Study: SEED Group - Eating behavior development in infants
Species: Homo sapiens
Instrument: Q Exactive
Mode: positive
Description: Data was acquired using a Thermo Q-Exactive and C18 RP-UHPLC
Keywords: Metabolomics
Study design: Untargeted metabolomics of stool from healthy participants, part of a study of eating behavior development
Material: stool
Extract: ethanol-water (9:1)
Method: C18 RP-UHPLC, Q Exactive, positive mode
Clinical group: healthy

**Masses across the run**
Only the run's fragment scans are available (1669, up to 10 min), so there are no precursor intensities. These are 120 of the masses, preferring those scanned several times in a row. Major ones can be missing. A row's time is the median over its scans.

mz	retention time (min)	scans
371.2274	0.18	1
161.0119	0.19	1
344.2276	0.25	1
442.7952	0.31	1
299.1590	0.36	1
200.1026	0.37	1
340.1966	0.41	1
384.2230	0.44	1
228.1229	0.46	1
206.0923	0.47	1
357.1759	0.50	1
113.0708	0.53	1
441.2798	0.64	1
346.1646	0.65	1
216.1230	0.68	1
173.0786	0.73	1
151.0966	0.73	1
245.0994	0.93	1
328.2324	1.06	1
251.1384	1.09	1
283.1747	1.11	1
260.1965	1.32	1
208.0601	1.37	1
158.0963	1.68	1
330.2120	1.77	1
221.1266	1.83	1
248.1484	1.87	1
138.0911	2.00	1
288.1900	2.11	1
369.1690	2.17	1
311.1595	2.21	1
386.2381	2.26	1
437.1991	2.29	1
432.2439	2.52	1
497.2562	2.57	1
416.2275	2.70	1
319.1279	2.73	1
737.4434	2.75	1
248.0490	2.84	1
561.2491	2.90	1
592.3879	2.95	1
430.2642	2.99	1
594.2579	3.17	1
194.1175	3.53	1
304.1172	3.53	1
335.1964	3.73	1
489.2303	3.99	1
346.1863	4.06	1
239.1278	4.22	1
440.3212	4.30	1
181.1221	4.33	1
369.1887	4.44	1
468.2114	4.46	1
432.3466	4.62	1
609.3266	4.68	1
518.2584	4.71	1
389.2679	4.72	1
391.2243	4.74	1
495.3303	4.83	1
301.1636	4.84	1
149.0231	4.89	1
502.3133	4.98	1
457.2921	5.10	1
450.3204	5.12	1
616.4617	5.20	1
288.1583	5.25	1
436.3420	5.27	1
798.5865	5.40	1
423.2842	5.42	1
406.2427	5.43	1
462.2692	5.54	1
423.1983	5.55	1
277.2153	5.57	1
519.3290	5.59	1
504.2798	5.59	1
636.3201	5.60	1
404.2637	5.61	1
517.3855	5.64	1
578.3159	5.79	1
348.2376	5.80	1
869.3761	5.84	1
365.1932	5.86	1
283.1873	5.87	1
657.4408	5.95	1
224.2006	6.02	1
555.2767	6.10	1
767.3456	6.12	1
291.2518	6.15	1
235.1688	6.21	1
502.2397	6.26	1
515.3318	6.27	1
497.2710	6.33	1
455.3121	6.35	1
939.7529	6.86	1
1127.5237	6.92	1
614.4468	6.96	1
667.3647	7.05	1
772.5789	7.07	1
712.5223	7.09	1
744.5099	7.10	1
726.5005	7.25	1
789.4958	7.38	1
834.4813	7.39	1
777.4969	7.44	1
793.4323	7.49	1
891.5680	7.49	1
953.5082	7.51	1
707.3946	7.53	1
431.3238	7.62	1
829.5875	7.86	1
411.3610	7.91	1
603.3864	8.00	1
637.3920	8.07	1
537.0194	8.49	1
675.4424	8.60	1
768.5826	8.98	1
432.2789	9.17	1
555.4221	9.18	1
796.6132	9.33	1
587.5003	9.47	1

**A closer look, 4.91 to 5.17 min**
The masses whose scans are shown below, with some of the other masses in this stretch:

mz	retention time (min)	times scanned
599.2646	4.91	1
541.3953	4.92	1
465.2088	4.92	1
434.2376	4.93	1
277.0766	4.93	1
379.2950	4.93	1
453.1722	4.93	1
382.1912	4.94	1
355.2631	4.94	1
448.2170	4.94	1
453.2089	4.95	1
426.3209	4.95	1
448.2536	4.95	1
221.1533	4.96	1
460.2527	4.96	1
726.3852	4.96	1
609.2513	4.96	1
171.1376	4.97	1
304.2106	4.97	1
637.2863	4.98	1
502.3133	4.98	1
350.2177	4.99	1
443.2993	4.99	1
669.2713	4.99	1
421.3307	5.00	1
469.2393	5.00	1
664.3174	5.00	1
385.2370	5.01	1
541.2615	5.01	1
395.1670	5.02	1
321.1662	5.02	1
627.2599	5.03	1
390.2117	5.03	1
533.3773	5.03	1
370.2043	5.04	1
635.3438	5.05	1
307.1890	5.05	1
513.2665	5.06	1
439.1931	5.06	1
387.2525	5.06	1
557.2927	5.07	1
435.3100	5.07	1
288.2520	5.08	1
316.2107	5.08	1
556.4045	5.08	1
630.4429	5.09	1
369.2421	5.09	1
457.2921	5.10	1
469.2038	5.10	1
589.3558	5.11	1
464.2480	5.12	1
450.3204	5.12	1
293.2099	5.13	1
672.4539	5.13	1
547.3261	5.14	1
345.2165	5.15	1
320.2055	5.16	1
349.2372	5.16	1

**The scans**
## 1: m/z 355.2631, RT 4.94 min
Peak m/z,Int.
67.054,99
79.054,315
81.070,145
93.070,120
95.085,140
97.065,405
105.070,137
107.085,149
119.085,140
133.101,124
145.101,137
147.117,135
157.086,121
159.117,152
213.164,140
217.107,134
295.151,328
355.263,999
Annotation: Ion C24H35O2+, likely [M+H-2H2O]+ of C24H38O4; structure open.
Peak assignments: 67.054 C5H7+; 79.054 C6H7+; 81.070 C6H9+; 93.070 C7H9+; 95.085 C7H11+; 97.065 C6H9O+; 105.070 C8H9+; 107.085 C8H11+; 119.085 C9H11+; 145.101 C11H13+; 147.117 C11H15+; 159.117 C12H15+; 213.164 C16H21+; 355.263 C24H35O2+ (precursor)

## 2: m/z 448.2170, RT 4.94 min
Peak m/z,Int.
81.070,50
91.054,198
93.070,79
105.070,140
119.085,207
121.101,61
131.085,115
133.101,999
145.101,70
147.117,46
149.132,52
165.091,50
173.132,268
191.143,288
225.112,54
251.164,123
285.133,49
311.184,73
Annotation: Ion C20H34NO10+, likely [M+NH4]+ of C20H30O10; structure open.
Peak assignments: 81.070 C6H9+; 91.054 C7H7+; 93.070 C7H9+; 105.070 C8H9+; 119.085 C9H11+; 121.101 C9H13+; 131.085 C10H11+; 145.101 C11H13+; 147.117 C11H15+; 149.132 C11H17+; 165.091 C10H13O2+; 173.132 C13H17+; 191.143 C13H19O+; 225.112 C12H17O4+; 251.164 C15H23O3+; 285.133 C14H21O6+; 311.184 C17H27O5+
Possible structures for C20H30O10 [M+NH4]+ (probability): CC(=O)OC(C)CC(CC(CC1CC(OC(C)=O)CC(=O)O1)OC(C)=O)OC(C)=O, p=0.29; CC(=O)OCC1C(COC(C)=O)C(COC(C)=O)C(COC(C)=O)C1COC(C)=O, p=0.03; something else, p=0.68

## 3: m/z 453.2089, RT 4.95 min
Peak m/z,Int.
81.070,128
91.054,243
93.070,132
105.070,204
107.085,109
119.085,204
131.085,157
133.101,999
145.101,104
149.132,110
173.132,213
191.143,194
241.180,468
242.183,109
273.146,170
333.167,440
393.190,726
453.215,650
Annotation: Neutral losses: C2H4O2 to 393.190, C6H12O6 to 273.146. Low-mass fragments fit 173.132 C13H17+, 149.132 C11H17+, 145.101 C11H13+, 131.085 C10H11+, 119.085 C9H11+, 107.085 C8H11+, 105.070 C8H9+, 93.070 C7H9+, 91.054 C7H7+, 81.070 C6H9+. Commonly read as 91.054 (benzyl or tropylium), though other structures fit. Tentative formulas, best first: C21H34NaO9+, score 0.12.

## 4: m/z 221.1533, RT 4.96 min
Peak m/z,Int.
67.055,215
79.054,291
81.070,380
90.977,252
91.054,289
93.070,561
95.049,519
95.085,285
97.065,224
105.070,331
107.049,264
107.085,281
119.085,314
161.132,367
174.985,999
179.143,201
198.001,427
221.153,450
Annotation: Ion formula C14H21O2+; adduct and structure open.
Peak assignments: 67.055 C5H7+; 79.054 C6H7+; 81.070 C6H9+; 91.054 C7H7+; 93.070 C7H9+; 95.049 C6H7O+; 95.085 C7H11+; 97.065 C6H9O+; 105.070 C8H9+; 107.049 C7H7O+; 107.085 C8H11+; 119.085 C9H11+; 161.132 C12H17+ (loss of C2H4O2); 179.143 C12H19O+ (loss of C2H2O); 221.153 C14H21O2+ (precursor)

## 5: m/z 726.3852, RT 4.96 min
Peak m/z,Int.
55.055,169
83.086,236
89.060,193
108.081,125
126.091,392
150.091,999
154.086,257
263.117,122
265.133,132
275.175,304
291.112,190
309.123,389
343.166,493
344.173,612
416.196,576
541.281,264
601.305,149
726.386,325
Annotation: Ion formula probably C41H52N5O7+.
Peak assignments: 55.055 C4H7+; 83.086 C6H11+; 108.081 C7H10N+; 126.091 C7H12NO+; 150.091 C9H12NO+; 154.086 C8H12NO2+; 263.117 C17H15N2O+; 265.133 C17H17N2O+; 275.175 C16H23N2O2+; 291.112 C18H15N2O2+; 309.123 C18H17N2O3+; 343.166 C19H23N2O4+; 416.196 C25H26N3O3+; 541.281 C32H37N4O4+; 726.386 C41H52N5O7+ (precursor)

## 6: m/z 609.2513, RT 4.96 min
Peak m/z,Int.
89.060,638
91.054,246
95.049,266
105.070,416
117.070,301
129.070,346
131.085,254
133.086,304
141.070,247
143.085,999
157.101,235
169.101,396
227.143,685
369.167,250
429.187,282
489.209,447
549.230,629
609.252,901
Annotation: Ion C28H42NaO13+, likely [M+Na]+ of C28H42O13; structure open.
Peak assignments: 89.060 C4H9O2+; 91.054 C7H7+; 95.049 C6H7O+; 105.070 C8H9+; 117.070 C9H9+; 129.070 C10H9+; 131.085 C10H11+; 141.070 C11H9+; 143.085 C11H11+; 157.101 C12H13+; 169.101 C13H13+; 227.143 C16H19O+; 369.167 C20H26NaO5+; 429.187 C22H30NaO7+; 549.230 C26H38NaO11+ (loss of C2H4O2); 609.252 C28H42NaO13+ (precursor)

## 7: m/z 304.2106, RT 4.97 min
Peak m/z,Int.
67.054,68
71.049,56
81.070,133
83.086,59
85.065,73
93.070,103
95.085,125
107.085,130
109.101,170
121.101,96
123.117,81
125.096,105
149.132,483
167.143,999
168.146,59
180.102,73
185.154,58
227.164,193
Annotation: Ion C15H30NO5+, likely [M+NH4]+ of C15H26O5; structure open.
Peak assignments: 67.054 C5H7+; 71.049 C4H7O+; 81.070 C6H9+; 83.086 C6H11+; 85.065 C5H9O+; 93.070 C7H9+; 95.085 C7H11+; 107.085 C8H11+; 109.101 C8H13+; 121.101 C9H13+; 123.117 C9H15+; 125.096 C8H13O+; 149.132 C11H17+; 167.143 C11H19O+; 185.154 C11H21O2+; 227.164 C13H23O3+ (loss of C2H7NO2)

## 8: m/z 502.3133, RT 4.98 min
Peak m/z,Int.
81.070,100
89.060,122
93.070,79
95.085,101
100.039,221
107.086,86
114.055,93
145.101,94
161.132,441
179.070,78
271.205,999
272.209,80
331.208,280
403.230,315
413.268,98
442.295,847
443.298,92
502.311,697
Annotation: Neutral losses: C2H4O2 to 442.295. Low-mass fragments fit 161.132 C12H17+, 145.101 C11H13+, 114.055 C5H8NO2+, 107.086 C8H11+, 100.039 C4H6NO2+, 95.085 C7H11+, 93.070 C7H9+, 89.060 C4H9O2+, 81.070 C6H9+. Tentative formulas, best first: C27H45NNaO6+, score 0.12.

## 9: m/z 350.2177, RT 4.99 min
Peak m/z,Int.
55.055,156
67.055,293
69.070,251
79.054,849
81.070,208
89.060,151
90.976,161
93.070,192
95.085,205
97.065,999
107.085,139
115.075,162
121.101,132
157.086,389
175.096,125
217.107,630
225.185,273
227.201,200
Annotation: Ion C16H32NO7+, likely [M+NH4]+ of C16H28O7; structure open.
Peak assignments: 55.055 C4H7+; 67.055 C5H7+; 69.070 C5H9+; 79.054 C6H7+; 81.070 C6H9+; 89.060 C4H9O2+; 93.070 C7H9+; 95.085 C7H11+; 97.065 C6H9O+; 107.085 C8H11+; 115.075 C6H11O2+; 121.101 C9H13+; 157.086 C8H13O3+; 175.096 C8H15O4+; 217.107 C10H17O5+; 225.185 C14H25O2+; 227.201 C14H27O2+

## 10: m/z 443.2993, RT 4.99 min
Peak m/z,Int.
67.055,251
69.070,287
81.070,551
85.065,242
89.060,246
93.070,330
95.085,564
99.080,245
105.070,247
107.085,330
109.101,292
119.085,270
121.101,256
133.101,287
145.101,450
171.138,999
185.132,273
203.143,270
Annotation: Ion formula probably C24H43O7+. A better scan would help confirm this.
Peak assignments: 67.055 C5H7+; 69.070 C5H9+; 81.070 C6H9+; 85.065 C5H9O+; 93.070 C7H9+; 95.085 C7H11+; 99.080 C6H11O+; 105.070 C8H9+; 107.085 C8H11+; 109.101 C8H13+; 119.085 C9H11+; 121.101 C9H13+; 145.101 C11H13+; 171.138 C10H19O2+; 185.132 C14H17+; 203.143 C14H19O+
Possible structures for C24H42O7 [M+H]+ (probability): Ascorbyl stearate, CCCCCCCCCCCCCCCCCC(=O)OCC(O)C1OC(=O)C(O)=C1O, p=0.19; something else, p=0.81

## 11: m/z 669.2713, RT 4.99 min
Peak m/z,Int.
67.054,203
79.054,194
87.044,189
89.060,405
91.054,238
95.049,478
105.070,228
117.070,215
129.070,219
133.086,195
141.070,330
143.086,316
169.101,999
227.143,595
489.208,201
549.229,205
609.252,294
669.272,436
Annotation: Ion C30H46NaO15+, likely [M+Na]+ of C30H46O15; structure open. This ion alone may not settle the call.
Peak assignments: 67.054 C5H7+; 79.054 C6H7+; 87.044 C4H7O2+; 89.060 C4H9O2+; 91.054 C7H7+; 95.049 C6H7O+; 105.070 C8H9+; 117.070 C9H9+; 129.070 C10H9+; 141.070 C11H9+; 143.086 C11H11+; 169.101 C13H13+; 227.143 C16H19O+; 489.208 C24H34NaO9+; 549.229 C26H38NaO11+; 609.252 C28H42NaO13+ (loss of C2H4O2); 669.272 C30H46NaO15+ (precursor)

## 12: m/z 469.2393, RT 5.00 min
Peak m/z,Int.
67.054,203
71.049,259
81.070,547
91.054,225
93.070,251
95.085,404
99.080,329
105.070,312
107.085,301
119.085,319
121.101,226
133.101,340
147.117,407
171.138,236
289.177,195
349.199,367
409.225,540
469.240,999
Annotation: Ion formula probably C22H38NaO9+. This ion alone may not settle the call.
Peak assignments: 67.054 C5H7+; 71.049 C4H7O+; 81.070 C6H9+; 91.054 C7H7+; 93.070 C7H9+; 95.085 C7H11+; 99.080 C6H11O+; 105.070 C8H9+; 107.085 C8H11+; 119.085 C9H11+; 121.101 C9H13+; 147.117 C11H15+; 171.138 C10H19O2+; 289.177 C16H26NaO3+; 469.240 C22H38NaO9+ (precursor)

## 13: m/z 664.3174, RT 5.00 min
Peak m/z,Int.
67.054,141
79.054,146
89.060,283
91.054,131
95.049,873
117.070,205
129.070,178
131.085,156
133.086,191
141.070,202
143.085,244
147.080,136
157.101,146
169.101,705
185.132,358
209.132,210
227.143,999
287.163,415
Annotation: Comes out with scan 11, and the two masses fit one molecule, C30H46O15, as [M+Na]+ there and [M+NH4]+ here. So this ion is probably C30H50NO15+.
Peak assignments: 67.054 C5H7+; 79.054 C6H7+; 89.060 C4H9O2+; 91.054 C7H7+; 95.049 C6H7O+; 117.070 C9H9+; 129.070 C10H9+; 131.085 C10H11+; 141.070 C11H9+; 143.085 C11H11+; 147.080 C10H11O+; 157.101 C12H13+; 169.101 C13H13+; 185.132 C14H17+; 209.132 C16H17+; 227.143 C16H19O+; 287.163 C18H23O3+

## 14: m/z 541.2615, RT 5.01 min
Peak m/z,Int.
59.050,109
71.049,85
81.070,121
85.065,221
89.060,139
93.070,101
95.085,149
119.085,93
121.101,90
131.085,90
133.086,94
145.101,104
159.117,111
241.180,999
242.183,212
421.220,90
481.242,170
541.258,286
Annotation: Ion formula probably C27H41O11+. A better scan would help confirm this.
Peak assignments: 59.050 C3H7O+; 71.049 C4H7O+; 81.070 C6H9+; 85.065 C5H9O+; 89.060 C4H9O2+; 93.070 C7H9+; 95.085 C7H11+; 119.085 C9H11+; 121.101 C9H13+; 131.085 C10H11+; 145.101 C11H13+; 159.117 C12H15+; 241.180 C14H25O3+; 421.220 C23H33O7+; 481.242 C25H37O9+ (loss of C2H4O2); 541.258 C27H41O11+ (precursor)

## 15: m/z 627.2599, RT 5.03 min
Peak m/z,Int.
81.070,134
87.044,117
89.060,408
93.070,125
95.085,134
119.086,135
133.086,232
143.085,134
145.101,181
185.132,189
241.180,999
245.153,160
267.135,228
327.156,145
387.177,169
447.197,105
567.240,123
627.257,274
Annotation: Neutral losses: C2H4O2 to 567.240, C6H12O6 to 447.197. Low-mass fragments fit 145.101 C11H13+, 143.085 C11H11+, 119.086 C9H11+, 95.085 C7H11+, 93.070 C7H9+, 89.060 C4H9O2+, 87.044 C4H7O2+, 81.070 C6H9+. Commonly read as 89.060 (polyethylene glycol unit), though other structures fit.

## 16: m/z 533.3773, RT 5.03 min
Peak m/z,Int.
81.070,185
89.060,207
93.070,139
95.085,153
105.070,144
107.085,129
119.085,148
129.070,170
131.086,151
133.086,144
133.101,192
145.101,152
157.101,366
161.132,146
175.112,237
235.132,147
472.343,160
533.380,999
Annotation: Low-mass fragments fit 161.132 C12H17+, 157.101 C12H13+, 145.101 C11H13+, 131.086 C10H11+, 129.070 C10H9+, 119.085 C9H11+, 107.085 C8H11+, 105.070 C8H9+, 95.085 C7H11+, 93.070 C7H9+, 89.060 C4H9O2+, 81.070 C6H9+. Commonly read as 89.060 (polyethylene glycol unit), though other structures fit. Tentative formulas, best first: C27H53N2O8+, score 0.10.

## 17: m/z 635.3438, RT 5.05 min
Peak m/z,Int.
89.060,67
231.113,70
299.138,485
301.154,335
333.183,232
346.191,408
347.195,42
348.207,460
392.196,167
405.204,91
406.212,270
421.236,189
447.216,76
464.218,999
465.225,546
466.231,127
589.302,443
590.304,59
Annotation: Neutral losses: C2H6O to 589.302. Low-mass fragments fit 89.060 C4H9O2+.

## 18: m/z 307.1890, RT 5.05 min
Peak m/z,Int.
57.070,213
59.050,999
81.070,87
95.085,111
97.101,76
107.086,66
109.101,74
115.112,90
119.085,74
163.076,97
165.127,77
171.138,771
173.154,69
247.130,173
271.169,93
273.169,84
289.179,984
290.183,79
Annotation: Ion formula probably C18H27O4+.
Peak assignments: 57.070 C4H9+; 59.050 C3H7O+; 81.070 C6H9+; 95.085 C7H11+; 97.101 C7H13+; 107.086 C8H11+; 109.101 C8H13+; 115.112 C7H15O+; 119.085 C9H11+; 163.076 C10H11O2+; 165.127 C11H17O+; 171.138 C10H19O2+; 173.154 C10H21O2+; 271.169 C18H23O2+ (loss of 2 H2O); 289.179 C18H25O3+ (loss of H2O)

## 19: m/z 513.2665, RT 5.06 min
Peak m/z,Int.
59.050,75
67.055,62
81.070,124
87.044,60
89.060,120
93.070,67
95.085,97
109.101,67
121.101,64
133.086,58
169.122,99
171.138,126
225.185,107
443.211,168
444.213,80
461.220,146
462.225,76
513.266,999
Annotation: Low-mass fragments fit 121.101 C9H13+, 109.101 C8H13+, 95.085 C7H11+, 93.070 C7H9+, 89.060 C4H9O2+, 87.044 C4H7O2+, 81.070 C6H9+, 67.055 C5H7+, 59.050 C3H7O+. Commonly read as 89.060 (polyethylene glycol unit), though other structures fit.

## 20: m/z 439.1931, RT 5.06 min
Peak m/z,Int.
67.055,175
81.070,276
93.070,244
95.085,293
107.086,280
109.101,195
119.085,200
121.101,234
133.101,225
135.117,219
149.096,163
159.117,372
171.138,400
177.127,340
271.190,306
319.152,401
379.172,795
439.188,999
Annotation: Neutral losses: C2H4O2 to 379.172. Low-mass fragments fit 159.117 C12H15+, 149.096 C10H13O+, 135.117 C10H15+, 121.101 C9H13+, 119.085 C9H11+, 109.101 C8H13+, 107.086 C8H11+, 95.085 C7H11+, 93.070 C7H9+, 81.070 C6H9+, 67.055 C5H7+.

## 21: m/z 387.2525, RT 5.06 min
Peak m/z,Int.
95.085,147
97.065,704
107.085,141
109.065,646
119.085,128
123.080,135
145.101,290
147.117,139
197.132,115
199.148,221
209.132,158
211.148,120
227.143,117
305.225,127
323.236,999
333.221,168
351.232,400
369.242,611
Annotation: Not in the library, but it fragments like Prorenoate (CC12CCC(=O)C=C1C1CC1C1C2CCC2(C)C1CCC2(O)CCC(=O)O) offset by +14.0157 = +CH2. Formula C24H34O4, [M+H]+. The scaffold is a hypothesis.
Peak assignments: 95.085 C7H11+; 97.065 C6H9O+; 107.085 C8H11+; 109.065 C7H9O+; 119.085 C9H11+; 123.080 C8H11O+; 145.101 C11H13+; 147.117 C11H15+; 197.132 C15H17+; 199.148 C15H19+; 209.132 C16H17+; 227.143 C16H19O+; 333.221 C24H29O+ (loss of 3 H2O); 351.232 C24H31O2+ (loss of 2 H2O); 369.242 C24H33O3+ (loss of H2O)

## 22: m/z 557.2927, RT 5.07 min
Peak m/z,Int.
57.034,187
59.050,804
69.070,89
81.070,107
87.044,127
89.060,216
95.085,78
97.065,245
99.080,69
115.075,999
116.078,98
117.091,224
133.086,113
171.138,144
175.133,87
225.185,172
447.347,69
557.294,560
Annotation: Low-mass fragments fit 95.085 C7H11+, 89.060 C4H9O2+, 87.044 C4H7O2+, 81.070 C6H9+, 69.070 C5H9+, 59.050 C3H7O+, 57.034 C3H5O+. Commonly read as 89.060 (polyethylene glycol unit), though other structures fit. Tentative formulas, best first: C28H45O11+, score 0.25.

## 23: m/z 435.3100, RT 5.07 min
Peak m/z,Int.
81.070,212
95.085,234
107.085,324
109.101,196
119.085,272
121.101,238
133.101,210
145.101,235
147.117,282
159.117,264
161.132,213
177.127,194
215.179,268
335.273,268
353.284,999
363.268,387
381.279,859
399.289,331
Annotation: Level 3: related to the [M+H]+ ion of 12-Ketolithocholic acid, CC(CCC(=O)O)C1CCC2C3CCC4CC(O)CCC4(C)C3CC(=O)C12C, with +C2H4O (+44.0262 Da). Formula C26H42O5, [M+H]+. The link is tentative.
Peak assignments: 81.070 C6H9+; 95.085 C7H11+; 107.085 C8H11+; 109.101 C8H13+; 119.085 C9H11+; 121.101 C9H13+; 145.101 C11H13+; 147.117 C11H15+; 159.117 C12H15+; 161.132 C12H17+; 177.127 C12H17O+; 215.179 C16H23+; 353.284 C25H37O+; 363.268 C26H35O+; 381.279 C26H37O2+ (loss of 3 H2O); 399.289 C26H39O3+ (loss of 2 H2O)

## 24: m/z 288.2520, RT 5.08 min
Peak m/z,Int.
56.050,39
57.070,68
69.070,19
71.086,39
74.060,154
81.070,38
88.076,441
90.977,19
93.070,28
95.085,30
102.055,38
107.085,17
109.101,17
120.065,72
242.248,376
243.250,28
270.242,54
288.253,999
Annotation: Ion C16H34NO3+, likely [M+H]+ of C16H33NO3; structure open. Class: Carboxylic acids and derivatives.
Peak assignments: 56.050 C3H6N+; 57.070 C4H9+; 69.070 C5H9+; 71.086 C5H11+; 74.060 C3H8NO+; 81.070 C6H9+; 88.076 C4H10NO+; 93.070 C7H9+; 95.085 C7H11+; 102.055 C4H8NO2+; 120.065 C4H10NO3+; 242.248 C15H32NO+ (loss of CH2O2); 270.242 C16H32NO2+ (loss of H2O); 288.253 C16H34NO3+ (precursor)
Possible structures for C16H33NO3 [M+H]+ (probability): 2-[dodecyl(2-hydroxyethyl)amino]acetic acid, CCCCCCCCCCCCN(CCO)CC(=O)O, p=0.25; something else, p=0.75

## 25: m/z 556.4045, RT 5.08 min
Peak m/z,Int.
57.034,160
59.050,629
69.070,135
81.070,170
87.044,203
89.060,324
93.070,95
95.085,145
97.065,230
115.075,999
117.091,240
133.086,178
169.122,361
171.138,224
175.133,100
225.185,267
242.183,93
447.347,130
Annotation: Ion C27H58NO10+, likely [M+NH4]+ of C27H54O10; structure open. Class: Organooxygen compounds. A better scan would help confirm this.
Peak assignments: 57.034 C3H5O+; 59.050 C3H7O+; 69.070 C5H9+; 81.070 C6H9+; 87.044 C4H7O2+; 89.060 C4H9O2+; 93.070 C7H9+; 95.085 C7H11+; 97.065 C6H9O+; 115.075 C6H11O2+; 117.091 C6H13O2+; 169.122 C10H17O2+; 171.138 C10H19O2+; 175.133 C9H19O3+; 225.185 C14H25O2+
Possible structures for C27H54O10 [M+NH4]+ (probability): CC(O)COC(C)COC(C)COC(C)COC(C)COC(C)COC(C)COC(C)COCC1CO1 (in silico), p=0.10; CC(CO)OCC(C)OCC(C)OCC(C)OCC(C)OCC(C)OCC(C)OCC(C)OCC1CO1 (in silico), p=0.03; something else, p=0.87

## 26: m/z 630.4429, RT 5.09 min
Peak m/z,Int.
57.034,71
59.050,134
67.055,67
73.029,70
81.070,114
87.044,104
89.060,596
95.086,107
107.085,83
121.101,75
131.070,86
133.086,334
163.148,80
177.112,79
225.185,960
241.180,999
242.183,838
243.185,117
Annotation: Ion C30H64NO12+, likely [M+NH4]+ of C30H60O12; structure open. A better scan would help confirm this.
Peak assignments: 57.034 C3H5O+; 59.050 C3H7O+; 67.055 C5H7+; 73.029 C3H5O2+; 81.070 C6H9+; 87.044 C4H7O2+; 89.060 C4H9O2+; 95.086 C7H11+; 107.085 C8H11+; 121.101 C9H13+; 131.070 C6H11O3+; 163.148 C12H19+; 177.112 C8H17O4+; 225.185 C14H25O2+; 241.180 C14H25O3+

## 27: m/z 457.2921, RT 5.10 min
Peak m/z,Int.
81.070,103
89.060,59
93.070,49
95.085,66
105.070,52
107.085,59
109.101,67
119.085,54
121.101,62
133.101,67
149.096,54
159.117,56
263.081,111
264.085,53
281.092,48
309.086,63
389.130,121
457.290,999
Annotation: Comes out with scan 23, and the two masses fit one molecule, C26H42O5, as [M+H]+ there and [M+Na]+ here. The ion is then C26H42NaO5+.
Peak assignments: 81.070 C6H9+; 93.070 C7H9+; 95.085 C7H11+; 105.070 C8H9+; 107.085 C8H11+; 109.101 C8H13+; 119.085 C9H11+; 121.101 C9H13+; 149.096 C10H13O+; 159.117 C12H15+; 457.290 C26H42NaO5+ (precursor)

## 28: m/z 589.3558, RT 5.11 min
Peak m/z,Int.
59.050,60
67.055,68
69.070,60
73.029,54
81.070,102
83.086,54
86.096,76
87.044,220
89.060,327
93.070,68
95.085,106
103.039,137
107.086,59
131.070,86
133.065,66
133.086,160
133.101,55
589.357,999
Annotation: Low-mass fragments fit 131.070 C6H11O3+, 107.086 C8H11+, 103.039 C4H7O3+, 95.085 C7H11+, 93.070 C7H9+, 89.060 C4H9O2+, 87.044 C4H7O2+, 86.096 C5H12N+, 83.086 C6H11+, 81.070 C6H9+, 73.029 C3H5O2+, 69.070 C5H9+, 67.055 C5H7+, 59.050 C3H7O+. Commonly read as 89.060 (polyethylene glycol unit), 86.096 (leucine or isoleucine immonium), though other structures fit.

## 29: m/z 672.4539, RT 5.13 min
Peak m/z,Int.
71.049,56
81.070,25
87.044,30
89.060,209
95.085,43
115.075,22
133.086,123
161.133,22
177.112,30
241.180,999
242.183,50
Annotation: Ion C32H66NO13+, likely [M+NH4]+ of C32H62O13; structure open.
Peak assignments: 71.049 C4H7O+; 89.060 C4H9O2+; 95.085 C7H11+; 241.180 C14H25O3+

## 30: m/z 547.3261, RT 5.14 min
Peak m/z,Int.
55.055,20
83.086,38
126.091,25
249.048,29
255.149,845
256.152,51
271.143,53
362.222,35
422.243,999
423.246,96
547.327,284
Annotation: Ion C32H43N4O4+, likely [M+H]+ of C32H42N4O4; structure open.
Peak assignments: 255.149 C16H19N2O+; 271.143 C16H19N2O2+; 422.243 C25H32N3O3+; 547.327 C32H43N4O4+ (precursor)

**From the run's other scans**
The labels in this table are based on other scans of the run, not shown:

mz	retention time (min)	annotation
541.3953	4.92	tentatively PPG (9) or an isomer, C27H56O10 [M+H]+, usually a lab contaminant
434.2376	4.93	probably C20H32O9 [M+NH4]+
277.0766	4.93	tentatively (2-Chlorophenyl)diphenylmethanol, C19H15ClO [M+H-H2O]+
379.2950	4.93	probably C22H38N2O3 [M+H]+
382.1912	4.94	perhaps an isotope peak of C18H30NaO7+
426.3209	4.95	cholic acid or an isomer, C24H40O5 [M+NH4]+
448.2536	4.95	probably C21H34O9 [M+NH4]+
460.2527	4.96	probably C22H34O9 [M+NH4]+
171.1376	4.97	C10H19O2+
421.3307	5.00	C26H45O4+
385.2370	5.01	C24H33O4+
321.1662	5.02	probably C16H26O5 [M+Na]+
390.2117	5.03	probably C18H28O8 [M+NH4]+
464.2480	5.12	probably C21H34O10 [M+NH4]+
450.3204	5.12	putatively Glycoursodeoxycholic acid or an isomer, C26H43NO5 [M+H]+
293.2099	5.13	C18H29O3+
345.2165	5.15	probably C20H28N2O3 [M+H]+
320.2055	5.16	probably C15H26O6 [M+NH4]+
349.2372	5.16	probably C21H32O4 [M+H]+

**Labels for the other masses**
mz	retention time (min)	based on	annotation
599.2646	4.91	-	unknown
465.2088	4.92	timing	probably [M+Na]+ of the molecule that gives 460.2527 (C22H34O9)
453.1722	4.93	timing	probably [M+Na]+ of the molecule that gives 448.2170 (C20H30O10)
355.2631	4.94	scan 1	probably C24H38O4 [M+H-2H2O]+
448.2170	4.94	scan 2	probably C20H30O10 [M+NH4]+
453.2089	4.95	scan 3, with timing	probably [M+Na]+ of the molecule that gives 448.2536 (C21H34O9)
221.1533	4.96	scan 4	C14H21O2+
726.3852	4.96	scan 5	tentatively C41H52N5O7+
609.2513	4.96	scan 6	probably C28H42O13 [M+Na]+
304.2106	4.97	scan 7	probably C15H26O5 [M+NH4]+
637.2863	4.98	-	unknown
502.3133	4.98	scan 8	unknown
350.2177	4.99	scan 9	probably C16H28O7 [M+NH4]+
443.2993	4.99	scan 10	tentatively C24H43O7+
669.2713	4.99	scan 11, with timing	probably [M+Na]+ of the molecule that gives 664.3174 (C30H46O15)
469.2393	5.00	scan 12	tentatively C22H38NaO9+
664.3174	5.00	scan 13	probably C30H46O15 [M+NH4]+
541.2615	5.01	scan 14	tentatively C27H41O11+
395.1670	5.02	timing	probably [M+Na]+ of the molecule that gives 390.2117 (C18H28O8)
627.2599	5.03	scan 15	unknown
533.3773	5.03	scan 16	unknown
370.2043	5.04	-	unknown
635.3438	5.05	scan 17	unknown
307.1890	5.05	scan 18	tentatively C18H27O4+
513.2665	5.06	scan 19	unknown
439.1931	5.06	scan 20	unknown
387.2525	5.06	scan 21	probably C24H34O4 [M+H]+
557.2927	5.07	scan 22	unknown
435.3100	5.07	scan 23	probably C26H42O5 [M+H]+
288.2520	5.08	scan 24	probably C16H33NO3 [M+H]+
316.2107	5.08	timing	probably [M+NH4]+ of the molecule that gives 321.1662 (C16H26O5)
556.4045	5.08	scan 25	probably C27H54O10 [M+NH4]+
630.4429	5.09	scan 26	probably C30H60O12 [M+NH4]+
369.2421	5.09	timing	probably [M+H-H2O]+ of the molecule that gives 387.2525 (C24H34O4)
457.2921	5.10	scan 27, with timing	probably [M+Na]+ of the molecule that gives 435.3100 (C26H42O5)
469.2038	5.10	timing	probably [M+Na]+ of the molecule that gives 464.2480 (C21H34O10)
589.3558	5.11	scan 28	unknown
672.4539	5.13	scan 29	probably C32H62O13 [M+NH4]+
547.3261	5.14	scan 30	probably C32H42N4O4 [M+H]+

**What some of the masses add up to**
- At 4.94 min, 2 masses probably come from one molecule, C20H30O10: 448.2170 [M+NH4]+ and 453.1722 [M+Na]+.
- At 4.95 min, 2 masses probably come from one molecule, C21H34O9: 448.2536 [M+NH4]+ and 453.2089 [M+Na]+.
- At 4.96 min, 2 masses probably come from one molecule, C22H34O9: 460.2527 [M+NH4]+ and 465.2088 [M+Na]+.
- At 5.00 min, 2 masses probably come from one molecule, C30H46O15: 664.3174 [M+NH4]+ and 669.2713 [M+Na]+.
- At 5.02 min, 2 masses probably come from one molecule, C16H26O5: 321.1662 [M+Na]+ and 316.2107 [M+NH4]+.
- At 5.03 min, 2 masses probably come from one molecule, C18H28O8: 390.2117 [M+NH4]+ and 395.1670 [M+Na]+.
- At 5.06 min, 2 masses probably come from one molecule, C24H34O4: 387.2525 [M+H]+ and 369.2421 [M+H-H2O]+.
- At 5.07 min, 2 masses probably come from one molecule, C26H42O5: 435.3100 [M+H]+ and 457.2921 [M+Na]+.
- At 5.12 min, 2 masses probably come from one molecule, C21H34O10: 464.2480 [M+NH4]+ and 469.2038 [M+Na]+.